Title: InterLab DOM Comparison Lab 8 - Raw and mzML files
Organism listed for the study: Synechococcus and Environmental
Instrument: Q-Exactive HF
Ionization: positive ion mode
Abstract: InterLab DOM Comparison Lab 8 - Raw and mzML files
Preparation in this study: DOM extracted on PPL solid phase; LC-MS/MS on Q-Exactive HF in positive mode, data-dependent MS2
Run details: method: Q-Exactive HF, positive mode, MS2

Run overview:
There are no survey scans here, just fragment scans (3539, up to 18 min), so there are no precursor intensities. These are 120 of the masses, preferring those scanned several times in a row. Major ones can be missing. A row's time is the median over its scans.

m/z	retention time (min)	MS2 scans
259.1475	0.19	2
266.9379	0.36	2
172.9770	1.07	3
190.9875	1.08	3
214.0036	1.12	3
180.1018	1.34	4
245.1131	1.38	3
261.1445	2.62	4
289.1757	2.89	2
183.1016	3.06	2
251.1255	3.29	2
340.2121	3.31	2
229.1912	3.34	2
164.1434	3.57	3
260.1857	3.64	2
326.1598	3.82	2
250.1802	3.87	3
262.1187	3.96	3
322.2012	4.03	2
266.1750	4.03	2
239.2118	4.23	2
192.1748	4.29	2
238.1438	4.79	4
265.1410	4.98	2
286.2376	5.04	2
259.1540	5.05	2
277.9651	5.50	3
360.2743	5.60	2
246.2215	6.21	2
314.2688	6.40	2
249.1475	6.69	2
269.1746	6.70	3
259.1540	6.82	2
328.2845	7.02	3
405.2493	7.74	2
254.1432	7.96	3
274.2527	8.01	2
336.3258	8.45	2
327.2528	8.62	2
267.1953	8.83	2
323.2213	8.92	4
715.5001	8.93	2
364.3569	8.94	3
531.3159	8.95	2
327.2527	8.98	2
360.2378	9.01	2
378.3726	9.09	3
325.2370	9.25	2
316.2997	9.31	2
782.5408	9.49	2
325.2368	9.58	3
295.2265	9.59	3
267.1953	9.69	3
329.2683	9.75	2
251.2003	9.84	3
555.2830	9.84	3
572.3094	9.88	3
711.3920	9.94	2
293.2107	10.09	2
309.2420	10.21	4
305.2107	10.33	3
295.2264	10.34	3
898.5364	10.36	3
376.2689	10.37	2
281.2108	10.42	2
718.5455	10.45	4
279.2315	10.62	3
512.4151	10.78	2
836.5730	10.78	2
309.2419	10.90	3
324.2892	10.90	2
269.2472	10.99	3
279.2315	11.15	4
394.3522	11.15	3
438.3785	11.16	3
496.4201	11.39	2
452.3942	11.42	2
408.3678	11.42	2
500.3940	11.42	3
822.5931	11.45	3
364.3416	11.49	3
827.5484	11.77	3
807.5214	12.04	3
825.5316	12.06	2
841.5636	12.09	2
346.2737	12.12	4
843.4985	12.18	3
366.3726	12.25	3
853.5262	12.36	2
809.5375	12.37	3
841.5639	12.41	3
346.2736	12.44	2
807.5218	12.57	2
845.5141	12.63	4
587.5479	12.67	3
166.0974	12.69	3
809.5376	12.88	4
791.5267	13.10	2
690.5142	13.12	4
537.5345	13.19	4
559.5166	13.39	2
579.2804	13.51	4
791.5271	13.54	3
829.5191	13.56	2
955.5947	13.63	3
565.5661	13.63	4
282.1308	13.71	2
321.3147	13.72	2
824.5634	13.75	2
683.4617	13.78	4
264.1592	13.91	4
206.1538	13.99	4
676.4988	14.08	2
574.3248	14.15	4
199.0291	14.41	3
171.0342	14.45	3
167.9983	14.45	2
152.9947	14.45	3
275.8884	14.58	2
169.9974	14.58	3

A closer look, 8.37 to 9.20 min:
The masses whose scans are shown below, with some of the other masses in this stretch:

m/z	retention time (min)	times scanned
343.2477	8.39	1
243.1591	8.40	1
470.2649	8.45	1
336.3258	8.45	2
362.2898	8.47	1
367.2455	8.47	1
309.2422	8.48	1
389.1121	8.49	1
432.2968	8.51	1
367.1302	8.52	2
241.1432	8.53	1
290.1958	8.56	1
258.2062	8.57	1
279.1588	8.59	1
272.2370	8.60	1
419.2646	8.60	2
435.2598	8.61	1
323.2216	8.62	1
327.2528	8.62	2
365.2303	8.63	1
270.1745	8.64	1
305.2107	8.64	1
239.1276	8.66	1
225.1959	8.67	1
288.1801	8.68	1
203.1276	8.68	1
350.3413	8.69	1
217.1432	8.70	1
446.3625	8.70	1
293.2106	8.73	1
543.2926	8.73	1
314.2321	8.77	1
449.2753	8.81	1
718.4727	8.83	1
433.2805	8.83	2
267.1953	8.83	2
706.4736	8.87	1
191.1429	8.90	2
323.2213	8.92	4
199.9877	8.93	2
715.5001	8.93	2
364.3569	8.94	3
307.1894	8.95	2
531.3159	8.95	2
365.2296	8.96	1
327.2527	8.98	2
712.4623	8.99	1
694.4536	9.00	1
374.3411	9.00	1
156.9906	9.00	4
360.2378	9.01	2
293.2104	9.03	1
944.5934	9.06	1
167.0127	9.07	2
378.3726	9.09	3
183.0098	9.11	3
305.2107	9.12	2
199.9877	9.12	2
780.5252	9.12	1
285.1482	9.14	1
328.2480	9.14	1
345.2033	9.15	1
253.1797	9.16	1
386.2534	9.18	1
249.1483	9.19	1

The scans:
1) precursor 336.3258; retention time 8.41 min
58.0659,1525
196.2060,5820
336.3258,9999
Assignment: Ion formula C22H42NO+; adduct and structure open.
Assigned peaks:
m/z 58.0659 C3H8N+
m/z 196.2060 C13H26N+ (C9H16O lost)
m/z 336.3258 C22H42NO+ precursor

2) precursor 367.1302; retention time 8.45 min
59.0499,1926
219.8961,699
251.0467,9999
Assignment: C18H24O6P+; most likely C18H23O6P as [M+H]+. No structure assigned.
Assigned peaks:
m/z 59.0499 C3H7O+
m/z 251.0467 C12H12O4P+ (C6H12O2 lost)

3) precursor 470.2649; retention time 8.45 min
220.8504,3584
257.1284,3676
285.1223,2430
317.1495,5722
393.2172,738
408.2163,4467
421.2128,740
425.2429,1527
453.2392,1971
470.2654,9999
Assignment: Ion formula C26H36N3O5+; adduct and structure open.
Assigned peaks:
m/z 257.1284 C15H17N2O2+
m/z 317.1495 C17H21N2O4+ (C9H15NO lost)
m/z 393.2172 C24H29N2O3+ (C2H7NO2 lost)
m/z 421.2128 C25H29N2O4+
m/z 425.2429 C25H33N2O4+ (CH3NO lost)
m/z 453.2392 C26H33N2O5+ (NH3 lost)
m/z 470.2654 C26H36N3O5+ precursor

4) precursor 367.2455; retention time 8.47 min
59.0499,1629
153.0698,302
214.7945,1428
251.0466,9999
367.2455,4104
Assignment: Ion formula probably C19H36NaO5+. Another ion of the same compound would help confirm this. Much of the strong signal is not assigned to this ion.

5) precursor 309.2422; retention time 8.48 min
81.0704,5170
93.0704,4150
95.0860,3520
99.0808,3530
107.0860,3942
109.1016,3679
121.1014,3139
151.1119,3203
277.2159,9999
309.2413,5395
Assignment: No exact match. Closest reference: FA 18:3;O ([M+H]+ 295.2268), shifted by +14.0157 (+CH2). That gives C19H32O3 ([M+H]+). Suggests one more CH2 (methylated form or homolog). Treat the relationship as a lead only.
Assigned peaks:
m/z 81.0704 C6H9+
m/z 93.0704 C7H9+
m/z 95.0860 C7H11+
m/z 99.0808 C6H11O+
m/z 107.0860 C8H11+
m/z 109.1016 C8H13+
m/z 121.1014 C9H13+ (C10H20O3 lost)
m/z 151.1119 C10H15O+ (C9H18O2 lost)
m/z 277.2159 C18H29O2+ (CH4O lost)
m/z 309.2413 C19H33O3+ precursor

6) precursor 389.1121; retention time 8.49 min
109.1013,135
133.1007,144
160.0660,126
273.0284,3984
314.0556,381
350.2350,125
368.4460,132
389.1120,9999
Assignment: Comes out with scan 2, and the two masses fit one molecule, C18H23O6P, as [M+H]+ there and [M+Na]+ here. That would make the ion C18H23NaO6P+.
Assigned peaks:
m/z 273.0284 C12H11NaO4P+ (C6H12O2 lost)
m/z 389.1120 C18H23NaO6P+ precursor

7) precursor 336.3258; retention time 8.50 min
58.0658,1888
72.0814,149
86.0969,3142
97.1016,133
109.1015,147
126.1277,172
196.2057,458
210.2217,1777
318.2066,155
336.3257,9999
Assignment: Ion formula probably C22H42NO+.
Assigned peaks:
m/z 58.0658 C3H8N+
m/z 72.0814 C4H10N+
m/z 86.0969 C5H12N+
m/z 97.1016 C7H13+
m/z 109.1015 C8H13+
m/z 126.1277 C8H16N+
m/z 196.2057 C13H26N+ (C9H16O lost)
m/z 210.2217 C14H28N+ (C8H14O lost)
m/z 336.3257 C22H42NO+ precursor

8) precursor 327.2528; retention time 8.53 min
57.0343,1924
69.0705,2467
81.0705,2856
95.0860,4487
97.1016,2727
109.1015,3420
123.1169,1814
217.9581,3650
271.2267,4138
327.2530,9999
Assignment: Ion formula C19H35O4+; adduct and structure open.
Assigned peaks:
m/z 57.0343 C3H5O+
m/z 69.0705 C5H9+
m/z 81.0705 C6H9+
m/z 95.0860 C7H11+
m/z 97.1016 C7H13+
m/z 109.1015 C8H13+
m/z 123.1169 C9H15+
m/z 271.2267 C16H31O3+ (C3H4O lost)
m/z 327.2530 C19H35O4+ precursor

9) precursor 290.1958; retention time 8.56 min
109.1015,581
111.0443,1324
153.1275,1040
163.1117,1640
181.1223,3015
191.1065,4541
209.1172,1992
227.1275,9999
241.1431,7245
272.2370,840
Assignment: Ion formula C14H28NO5+; adduct and structure open.
Assigned peaks:
m/z 109.1015 C8H13+ (C6H15NO5 lost)
m/z 111.0443 C6H7O2+
m/z 153.1275 C10H17O+ (C4H11NO4 lost)
m/z 163.1117 C11H15O+
m/z 181.1223 C11H17O2+
m/z 191.1065 C12H15O2+
m/z 209.1172 C12H17O3+
m/z 227.1275 C12H19O4+
m/z 241.1431 C13H21O4+

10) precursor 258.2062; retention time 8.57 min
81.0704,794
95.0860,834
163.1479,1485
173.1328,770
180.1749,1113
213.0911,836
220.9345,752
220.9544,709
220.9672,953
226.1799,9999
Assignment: C14H28NO3+; most likely C14H27NO3 as [M+H]+. No structure assigned. Class: Fatty Acyls.
Assigned peaks:
m/z 81.0704 C6H9+ (C8H19NO3 lost)
m/z 95.0860 C7H11+ (C7H17NO3 lost)
m/z 163.1479 C12H19+
m/z 173.1328 C13H17+
m/z 180.1749 C12H22N+ (C2H6O3 lost)
m/z 226.1799 C13H24NO2+ (CH4O lost)
Possible structures for C14H27NO3 [M+H]+ (probability):
COC(=O)CCCCCCCCCCCC(N)=O (in silico), p=0.09
14-amino-14-oxotetradecanoic acid, NC(=O)CCCCCCCCCCCCC(=O)O (in silico), p=0.03
something else, p=0.88

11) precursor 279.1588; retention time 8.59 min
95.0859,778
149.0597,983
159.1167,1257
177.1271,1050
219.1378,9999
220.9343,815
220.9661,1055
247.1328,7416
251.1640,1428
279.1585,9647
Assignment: Ion formula C16H23O4+; adduct and structure open.
Assigned peaks:
m/z 95.0859 C7H11+ (C9H12O4 lost)
m/z 149.0597 C9H9O2+ (C7H14O2 lost)
m/z 159.1167 C12H15+ (C4H8O4 lost)
m/z 177.1271 C12H17O+ (C4H6O3 lost)
m/z 219.1378 C14H19O2+ (C2H4O2 lost)
m/z 247.1328 C15H19O3+ (CH4O lost)
m/z 251.1640 C15H23O3+ (CO lost)
m/z 279.1585 C16H23O4+ precursor

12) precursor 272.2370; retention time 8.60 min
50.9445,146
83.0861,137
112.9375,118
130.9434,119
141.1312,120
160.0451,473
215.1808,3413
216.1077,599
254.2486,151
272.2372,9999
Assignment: Ion formula probably C19H30N+.
Assigned peaks:
m/z 83.0861 C6H11+ (C13H19N lost)
m/z 215.1808 C16H23+ (C3H7N lost)
m/z 272.2372 C19H30N+ precursor

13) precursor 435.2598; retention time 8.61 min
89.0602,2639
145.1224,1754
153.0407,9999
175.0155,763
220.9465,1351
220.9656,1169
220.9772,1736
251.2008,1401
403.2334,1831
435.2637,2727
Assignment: Candidate ion formulas, none certain: C22H35N4O5+ 0.10.

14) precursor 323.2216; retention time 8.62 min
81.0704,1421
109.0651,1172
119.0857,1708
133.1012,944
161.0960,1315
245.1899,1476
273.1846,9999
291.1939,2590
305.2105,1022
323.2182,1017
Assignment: Ion formula C19H31O4+; adduct and structure open.
Assigned peaks:
m/z 81.0704 C6H9+
m/z 109.0651 C7H9O+
m/z 119.0857 C9H11+
m/z 133.1012 C10H13+ (C9H18O4 lost)
m/z 161.0960 C11H13O+ (C8H18O3 lost)
m/z 245.1899 C17H25O+ (C2H6O3 lost)
m/z 273.1846 C18H25O2+

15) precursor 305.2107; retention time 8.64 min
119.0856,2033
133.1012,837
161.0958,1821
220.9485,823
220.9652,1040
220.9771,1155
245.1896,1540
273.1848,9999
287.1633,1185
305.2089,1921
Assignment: Ion formula C19H29O3+; adduct and structure open.
Assigned peaks:
m/z 119.0856 C9H11+ (C10H18O3 lost)
m/z 133.1012 C10H13+ (C9H16O3 lost)
m/z 161.0958 C11H13O+ (C8H16O2 lost)
m/z 245.1896 C17H25O+ (C2H4O2 lost)
m/z 273.1848 C18H25O2+ (CH4O lost)
m/z 305.2089 C19H29O3+ precursor
Possible structures for C19H28O3 [M+H]+ (probability):
CCC=CC=C1C(=O)C=CC1CCCCCCCC(=O)OC, p=0.15
CCC1C=CC(=O)C1=CC=CCCCCCCCC(=O)OC, p=0.03
something else, p=0.82

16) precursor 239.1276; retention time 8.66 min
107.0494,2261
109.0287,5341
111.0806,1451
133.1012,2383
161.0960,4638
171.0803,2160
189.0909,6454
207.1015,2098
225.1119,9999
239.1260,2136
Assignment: C13H19O4+; most likely C13H18O4 as [M+H]+. No structure assigned.
Assigned peaks:
m/z 107.0494 C7H7O+ (C6H12O3 lost)
m/z 109.0287 C6H5O2+ (C7H14O2 lost)
m/z 111.0806 C7H11O+ (C6H8O3 lost)
m/z 133.1012 C10H13+ (C3H6O4 lost)
m/z 161.0960 C11H13O+ (C2H6O3 lost)
m/z 171.0803 C12H11O+
m/z 189.0909 C12H13O2+
m/z 207.1015 C12H15O3+ (CH4O lost)
m/z 225.1119 C12H17O4+ (CH2 lost)
m/z 239.1260 C13H19O4+ precursor

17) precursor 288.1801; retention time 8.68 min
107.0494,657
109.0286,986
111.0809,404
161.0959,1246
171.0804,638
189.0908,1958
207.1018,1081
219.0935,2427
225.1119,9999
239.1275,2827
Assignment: C14H26NO5+; most likely C14H22O5 as [M+NH4]+. No structure assigned.
Assigned peaks:
m/z 107.0494 C7H7O+
m/z 109.0286 C6H5O2+
m/z 111.0809 C7H11O+ (C7H15NO4 lost)
m/z 161.0959 C11H13O+
m/z 171.0804 C12H11O+
m/z 189.0908 C12H13O2+
m/z 207.1018 C12H15O3+
m/z 225.1119 C12H17O4+
m/z 239.1275 C13H19O4+

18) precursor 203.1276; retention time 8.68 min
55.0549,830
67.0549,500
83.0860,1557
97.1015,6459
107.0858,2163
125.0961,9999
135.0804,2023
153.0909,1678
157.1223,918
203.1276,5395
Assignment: Ion formula C10H19O4+; adduct and structure open. Possibly formed in the source.
Assigned peaks:
m/z 55.0549 C4H7+ (C6H12O4 lost)
m/z 67.0549 C5H7+ (C5H12O4 lost)
m/z 83.0860 C6H11+ (C4H8O4 lost)
m/z 97.1015 C7H13+ (C3H6O4 lost)
m/z 107.0858 C8H11+
m/z 125.0961 C8H13O+ (C2H6O3 lost)
m/z 135.0804 C9H11O+
m/z 153.0909 C9H13O2+
m/z 157.1223 C9H17O2+ (CH2O2 lost)
m/z 203.1276 C10H19O4+ precursor

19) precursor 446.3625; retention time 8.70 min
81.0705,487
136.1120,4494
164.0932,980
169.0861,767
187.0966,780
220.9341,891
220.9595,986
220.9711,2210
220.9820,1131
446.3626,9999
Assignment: Ion formula C28H48NO3+; adduct and structure open.

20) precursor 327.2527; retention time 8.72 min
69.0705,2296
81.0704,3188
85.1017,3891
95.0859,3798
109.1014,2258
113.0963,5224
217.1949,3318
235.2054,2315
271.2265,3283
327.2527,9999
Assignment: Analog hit: MG 18:1 | [M+H]+ | delta -30.0470 | -C2H6. So [M+H]+ of C19H34O4. Treat the relationship as a lead only.
Assigned peaks:
m/z 69.0705 C5H9+
m/z 81.0704 C6H9+
m/z 85.1017 C6H13+
m/z 95.0859 C7H11+
m/z 109.1014 C8H13+
m/z 217.1949 C16H25+
m/z 235.2054 C16H27O+ (C3H8O3 lost)
m/z 327.2527 C19H35O4+ precursor

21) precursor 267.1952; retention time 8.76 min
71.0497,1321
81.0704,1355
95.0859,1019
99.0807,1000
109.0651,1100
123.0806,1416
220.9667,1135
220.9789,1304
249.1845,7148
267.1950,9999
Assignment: Ion formula C16H27O3+; adduct and structure open.
Assigned peaks:
m/z 71.0497 C4H7O+ (C12H20O2 lost)
m/z 81.0704 C6H9+ (C10H18O3 lost)
m/z 95.0859 C7H11+ (C9H16O3 lost)
m/z 99.0807 C6H11O+ (C10H16O2 lost)
m/z 109.0651 C7H9O+ (C9H18O2 lost)
m/z 123.0806 C8H11O+ (C8H16O2 lost)
m/z 249.1845 C16H25O2+ (H2O lost)
m/z 267.1950 C16H27O3+ precursor

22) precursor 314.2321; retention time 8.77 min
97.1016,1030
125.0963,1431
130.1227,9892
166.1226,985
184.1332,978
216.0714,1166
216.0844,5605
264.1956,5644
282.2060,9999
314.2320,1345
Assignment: Ion formula C17H32NO4+; adduct and structure open.
Assigned peaks:
m/z 97.1016 C7H13+
m/z 125.0963 C8H13O+ (C9H19NO3 lost)
m/z 130.1227 C7H16NO+ (C10H16O3 lost)
m/z 166.1226 C10H16NO+ (C7H16O3 lost)
m/z 184.1332 C10H18NO2+ (C7H14O2 lost)
m/z 264.1956 C16H26NO2+
m/z 282.2060 C16H28NO3+ (CH4O lost)
m/z 314.2320 C17H32NO4+ precursor

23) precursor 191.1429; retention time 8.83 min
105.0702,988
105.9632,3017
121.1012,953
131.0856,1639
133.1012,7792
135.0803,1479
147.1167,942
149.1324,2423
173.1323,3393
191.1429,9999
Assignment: Ion formula C13H19O+; adduct and structure open.
Assigned peaks:
m/z 105.0702 C8H9+ (C5H10O lost)
m/z 121.1012 C9H13+ (C4H6O lost)
m/z 131.0856 C10H11+ (C3H8O lost)
m/z 133.1012 C10H13+ (C3H6O lost)
m/z 135.0803 C9H11O+ (C4H8 lost)
m/z 147.1167 C11H15+ (C2H4O lost)
m/z 149.1324 C11H17+ (C2H2O lost)
m/z 173.1323 C13H17+ (H2O lost)
m/z 191.1429 C13H19O+ precursor

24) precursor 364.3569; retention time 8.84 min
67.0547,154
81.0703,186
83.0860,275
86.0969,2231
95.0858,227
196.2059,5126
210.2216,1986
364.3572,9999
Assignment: Ion formula probably C24H46NO+.
Assigned peaks:
m/z 83.0860 C6H11+
m/z 86.0969 C5H12N+
m/z 95.0858 C7H11+
m/z 196.2059 C13H26N+ (C11H20O lost)
m/z 210.2216 C14H28N+ (C10H18O lost)
m/z 364.3572 C24H46NO+ precursor

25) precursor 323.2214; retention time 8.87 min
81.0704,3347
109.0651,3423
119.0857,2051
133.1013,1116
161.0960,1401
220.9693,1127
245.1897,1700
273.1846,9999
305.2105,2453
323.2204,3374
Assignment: Ion formula C19H31O4+; adduct and structure open.
Assigned peaks:
m/z 81.0704 C6H9+
m/z 109.0651 C7H9O+
m/z 119.0857 C9H11+
m/z 133.1013 C10H13+ (C9H18O4 lost)
m/z 161.0960 C11H13O+ (C8H18O3 lost)
m/z 245.1897 C17H25O+ (C2H6O3 lost)
m/z 273.1846 C18H25O2+
m/z 323.2204 C19H31O4+ precursor

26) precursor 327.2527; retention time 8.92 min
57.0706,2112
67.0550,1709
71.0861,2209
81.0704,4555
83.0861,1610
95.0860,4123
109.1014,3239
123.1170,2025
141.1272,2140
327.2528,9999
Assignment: Ion formula C19H35O4+; adduct and structure open.
Assigned peaks:
m/z 57.0706 C4H9+
m/z 67.0550 C5H7+
m/z 71.0861 C5H11+
m/z 81.0704 C6H9+
m/z 83.0861 C6H11+
m/z 95.0860 C7H11+
m/z 109.1014 C8H13+
m/z 123.1170 C9H15+
m/z 141.1272 C9H17O+ (C10H18O3 lost)
m/z 327.2528 C19H35O4+ precursor

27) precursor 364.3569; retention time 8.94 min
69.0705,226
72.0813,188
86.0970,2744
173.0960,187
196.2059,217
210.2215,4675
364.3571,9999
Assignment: Ion formula probably C24H46NO+.
Assigned peaks:
m/z 69.0705 C5H9+
m/z 72.0813 C4H10N+
m/z 86.0970 C5H12N+
m/z 196.2059 C13H26N+ (C11H20O lost)
m/z 210.2215 C14H28N+ (C10H18O lost)
m/z 364.3571 C24H46NO+ precursor

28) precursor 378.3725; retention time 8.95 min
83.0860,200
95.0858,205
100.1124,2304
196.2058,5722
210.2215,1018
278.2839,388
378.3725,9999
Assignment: Ion formula C25H48NO+; adduct and structure open.
Assigned peaks:
m/z 100.1124 C6H14N+
m/z 196.2058 C13H26N+ (C12H22O lost)
m/z 210.2215 C14H28N+ (C11H20O lost)
m/z 278.2839 C19H36N+ (C6H12O lost)
m/z 378.3725 C25H48NO+ precursor

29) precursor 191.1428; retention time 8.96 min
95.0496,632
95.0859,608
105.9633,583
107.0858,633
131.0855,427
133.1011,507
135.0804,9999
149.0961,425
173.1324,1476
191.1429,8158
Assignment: Ion formula C13H19O+; adduct and structure open.
Assigned peaks:
m/z 95.0496 C6H7O+ (C7H12 lost)
m/z 95.0859 C7H11+ (C6H8O lost)
m/z 107.0858 C8H11+ (C5H8O lost)
m/z 131.0855 C10H11+ (C3H8O lost)
m/z 133.1011 C10H13+ (C3H6O lost)
m/z 135.0804 C9H11O+ (C4H8 lost)
m/z 149.0961 C10H13O+ (C3H6 lost)
m/z 173.1324 C13H17+ (H2O lost)
m/z 191.1429 C13H19O+ precursor
Possible structures (probability):
4-(2,6,6-trimethylcyclohex-2-en-1-ylidene)but-3-en-2-one, CC(=O)C=C=C1C(C)=CCCC1(C)C as [M+H]+, p=0.13
hydroxy-beta-ionone, CC(=O)C=CC1=C(C)CC(O)CC1(C)C as [M+H-H2O]+, p=0.06
something else, p=0.81

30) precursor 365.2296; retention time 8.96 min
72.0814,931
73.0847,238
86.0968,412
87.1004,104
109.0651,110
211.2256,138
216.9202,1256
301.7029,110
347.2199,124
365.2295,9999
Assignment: Unknown.

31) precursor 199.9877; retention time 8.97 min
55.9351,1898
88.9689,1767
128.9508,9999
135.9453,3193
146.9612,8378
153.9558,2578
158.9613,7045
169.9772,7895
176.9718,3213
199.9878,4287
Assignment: Likely inorganic or metal-containing ion.

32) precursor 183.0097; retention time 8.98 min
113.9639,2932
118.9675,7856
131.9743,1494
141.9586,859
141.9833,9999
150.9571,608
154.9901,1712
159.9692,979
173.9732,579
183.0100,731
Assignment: Likely inorganic or metal-containing ion.

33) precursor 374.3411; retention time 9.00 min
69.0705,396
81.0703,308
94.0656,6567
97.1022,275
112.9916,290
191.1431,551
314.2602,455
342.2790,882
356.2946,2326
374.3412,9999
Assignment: Ion formula probably C25H44NO+.
Assigned peaks:
m/z 69.0705 C5H9+
m/z 81.0703 C6H9+
m/z 94.0656 C6H8N+
m/z 97.1022 C7H13+
m/z 191.1431 C13H19O+ (C12H25N lost)
m/z 374.3412 C25H44NO+ precursor
Possible structures for C25H43NO [M+H]+ (probability):
N-phenylnonadecanamide, CCCCCCCCCCCCCCCCCCC(=O)Nc1ccccc1 (in silico), p=0.12
CCCOC1CCC(C2(C#N)CCC(C3CCC(CCC)CC3)CC2)CC1, p=0.11
CCCCC1CCC(C2CCC(C#N)(C3CCC(OCC)CC3)CC2)CC1, p=0.07
CCCCCC1CCC(C2CCC(C#N)(C3CCC(OC)CC3)CC2)CC1, p=0.05
something else, p=0.65

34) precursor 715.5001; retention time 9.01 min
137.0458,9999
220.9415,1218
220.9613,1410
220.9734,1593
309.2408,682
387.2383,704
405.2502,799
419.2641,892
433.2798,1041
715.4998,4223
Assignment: Unknown.

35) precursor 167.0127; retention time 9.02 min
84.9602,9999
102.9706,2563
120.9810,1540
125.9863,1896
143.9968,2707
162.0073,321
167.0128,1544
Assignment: Likely inorganic or metal-containing ion.

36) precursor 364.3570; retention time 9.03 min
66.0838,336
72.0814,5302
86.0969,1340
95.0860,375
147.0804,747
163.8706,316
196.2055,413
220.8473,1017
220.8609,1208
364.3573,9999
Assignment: Ion formula probably C24H46NO+.
Assigned peaks:
m/z 72.0814 C4H10N+
m/z 86.0969 C5H12N+
m/z 95.0860 C7H11+
m/z 196.2055 C13H26N+ (C11H20O lost)
m/z 364.3573 C24H46NO+ precursor

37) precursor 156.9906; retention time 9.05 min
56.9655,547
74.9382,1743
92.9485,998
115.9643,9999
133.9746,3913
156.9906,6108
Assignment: Likely inorganic or metal-containing ion.

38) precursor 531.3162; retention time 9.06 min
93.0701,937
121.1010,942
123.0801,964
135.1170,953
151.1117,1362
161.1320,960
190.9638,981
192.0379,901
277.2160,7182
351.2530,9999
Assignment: A weak lead: MGMG 18:3;O, C27H46O10, [M+H]+.
Assigned peaks:
m/z 93.0701 C7H9+
m/z 121.1010 C9H13+
m/z 123.0801 C8H11O+
m/z 135.1170 C10H15+
m/z 151.1117 C10H15O+
m/z 161.1320 C12H17+
m/z 277.2160 C18H29O2+
m/z 351.2530 C21H35O4+ (C6H12O6 lost)

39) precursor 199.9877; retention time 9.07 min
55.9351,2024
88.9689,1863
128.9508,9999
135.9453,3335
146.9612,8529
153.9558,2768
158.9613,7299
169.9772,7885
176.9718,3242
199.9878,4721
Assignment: Likely inorganic or metal-containing ion.

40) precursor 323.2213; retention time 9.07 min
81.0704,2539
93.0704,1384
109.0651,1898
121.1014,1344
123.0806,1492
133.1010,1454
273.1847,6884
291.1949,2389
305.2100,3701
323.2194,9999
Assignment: Mass differences fit CH4O to 291.1949.

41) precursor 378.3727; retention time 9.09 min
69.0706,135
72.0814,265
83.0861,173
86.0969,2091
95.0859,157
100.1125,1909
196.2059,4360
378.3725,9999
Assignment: Ion formula probably C25H48NO+.
Assigned peaks:
m/z 72.0814 C4H10N+
m/z 86.0969 C5H12N+
m/z 100.1125 C6H14N+
m/z 196.2059 C13H26N+ (C12H22O lost)
m/z 378.3725 C25H48NO+ precursor

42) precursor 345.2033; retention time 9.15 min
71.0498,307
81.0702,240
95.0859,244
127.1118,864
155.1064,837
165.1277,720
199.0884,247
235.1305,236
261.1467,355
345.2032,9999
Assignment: Ion formula probably C19H30NaO4+.
Assigned peaks:
m/z 71.0498 C4H7O+
m/z 81.0702 C6H9+
m/z 95.0859 C7H11+
m/z 127.1118 C8H15O+
m/z 155.1064 C9H15O2+ (C10H15NaO2 lost)
m/z 165.1277 C11H17O+ (C8H13NaO3 lost)
m/z 235.1305 C12H20NaO3+ (C7H10O lost)
m/z 261.1467 C14H22NaO3+ (C5H8O lost)
m/z 345.2032 C19H30NaO4+ precursor
Possible structures for C19H30O4 [M+Na]+ (probability):
decylubiquinone, CCCCCCCCCCC1=C(C)C(=O)C(OC)=C(OC)C1=O, p=0.19
Rapanone, CCCCCCCCCCCCCC1=C(O)C(=O)C=C(O)C1=O, p=0.03
something else, p=0.78

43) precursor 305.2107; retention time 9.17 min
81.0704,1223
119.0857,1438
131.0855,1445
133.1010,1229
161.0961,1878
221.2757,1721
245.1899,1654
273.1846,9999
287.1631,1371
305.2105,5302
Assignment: Ion formula C19H29O3+; adduct and structure open.
Assigned peaks:
m/z 81.0704 C6H9+
m/z 119.0857 C9H11+ (C10H18O3 lost)
m/z 131.0855 C10H11+ (C9H18O3 lost)
m/z 133.1010 C10H13+ (C9H16O3 lost)
m/z 161.0961 C11H13O+ (C8H16O2 lost)
m/z 245.1899 C17H25O+ (C2H4O2 lost)
m/z 273.1846 C18H25O2+ (CH4O lost)
m/z 305.2105 C19H29O3+ precursor
Possible structures for C19H28O3 [M+H]+ (probability):
CCC=CC=C1C(=O)C=CC1CCCCCCCC(=O)OC, p=0.12
something else, p=0.88

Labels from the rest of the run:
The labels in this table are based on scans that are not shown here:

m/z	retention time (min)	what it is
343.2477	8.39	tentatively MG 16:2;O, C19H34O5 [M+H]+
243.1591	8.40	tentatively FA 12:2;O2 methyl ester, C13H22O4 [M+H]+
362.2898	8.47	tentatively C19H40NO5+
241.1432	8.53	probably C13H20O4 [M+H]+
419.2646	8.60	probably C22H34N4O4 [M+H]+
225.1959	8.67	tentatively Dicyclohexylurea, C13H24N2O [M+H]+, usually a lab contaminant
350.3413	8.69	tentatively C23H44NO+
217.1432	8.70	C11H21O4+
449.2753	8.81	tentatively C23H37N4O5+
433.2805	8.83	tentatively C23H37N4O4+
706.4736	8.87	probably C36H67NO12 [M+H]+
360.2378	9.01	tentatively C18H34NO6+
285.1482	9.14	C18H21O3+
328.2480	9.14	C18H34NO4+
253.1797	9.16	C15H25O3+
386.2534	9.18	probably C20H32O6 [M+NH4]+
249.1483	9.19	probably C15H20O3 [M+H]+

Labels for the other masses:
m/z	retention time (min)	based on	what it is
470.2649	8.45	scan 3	C26H36N3O5+
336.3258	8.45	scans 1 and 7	C22H42NO+
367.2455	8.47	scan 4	tentatively C19H36NaO5+ (the spectrum may be mixed)
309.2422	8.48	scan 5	probably C19H32O3 [M+H]+
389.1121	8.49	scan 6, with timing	probably [M+Na]+ of the molecule that gives 367.1302 (C18H23O6P)
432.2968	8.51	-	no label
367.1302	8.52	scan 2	probably C18H23O6P [M+H]+
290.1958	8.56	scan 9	C14H28NO5+
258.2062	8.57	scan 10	probably C14H27NO3 [M+H]+
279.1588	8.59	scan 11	C16H23O4+
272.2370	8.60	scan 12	tentatively C19H30N+
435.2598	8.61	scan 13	no label
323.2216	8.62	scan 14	C19H31O4+
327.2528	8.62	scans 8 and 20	probably C19H34O4 [M+H]+
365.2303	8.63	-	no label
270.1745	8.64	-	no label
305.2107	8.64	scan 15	C19H29O3+
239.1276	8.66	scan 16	probably C13H18O4 [M+H]+
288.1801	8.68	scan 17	probably C14H22O5 [M+NH4]+
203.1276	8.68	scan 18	C10H19O4+
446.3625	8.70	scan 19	probably C28H48NO3+
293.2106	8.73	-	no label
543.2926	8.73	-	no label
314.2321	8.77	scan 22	C17H32NO4+
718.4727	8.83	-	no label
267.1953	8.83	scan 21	C16H27O3+
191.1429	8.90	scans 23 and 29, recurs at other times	C13H19O+ (perhaps background, or a peak's tail)
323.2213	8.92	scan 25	C19H31O4+
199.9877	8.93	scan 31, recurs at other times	probably an inorganic or metal-containing ion (perhaps background, or a peak's tail)
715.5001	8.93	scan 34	no label
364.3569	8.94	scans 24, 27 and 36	tentatively C24H46NO+
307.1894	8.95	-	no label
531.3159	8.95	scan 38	tentatively MGMG 18:3;O, C27H46O10 [M+H]+
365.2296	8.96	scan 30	no label
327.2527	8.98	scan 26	C19H35O4+
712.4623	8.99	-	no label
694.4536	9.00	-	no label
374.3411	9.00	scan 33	tentatively C25H44NO+
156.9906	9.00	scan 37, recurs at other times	probably an inorganic or metal-containing ion (perhaps background, or a peak's tail)
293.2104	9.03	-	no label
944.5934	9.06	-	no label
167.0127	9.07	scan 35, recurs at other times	probably an inorganic or metal-containing ion (perhaps background, or a peak's tail)
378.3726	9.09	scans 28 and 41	C25H48NO+
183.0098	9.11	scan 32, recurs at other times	probably an inorganic or metal-containing ion (perhaps background, or a peak's tail)
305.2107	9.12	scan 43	C19H29O3+
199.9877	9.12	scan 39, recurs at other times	probably an inorganic or metal-containing ion (perhaps background, or a peak's tail)
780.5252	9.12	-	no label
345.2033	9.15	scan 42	tentatively C19H30NaO4+

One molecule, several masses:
- At 8.52 min, 2 masses probably come from one molecule, C18H23O6P: 367.1302 [M+H]+ and 389.1121 [M+Na]+.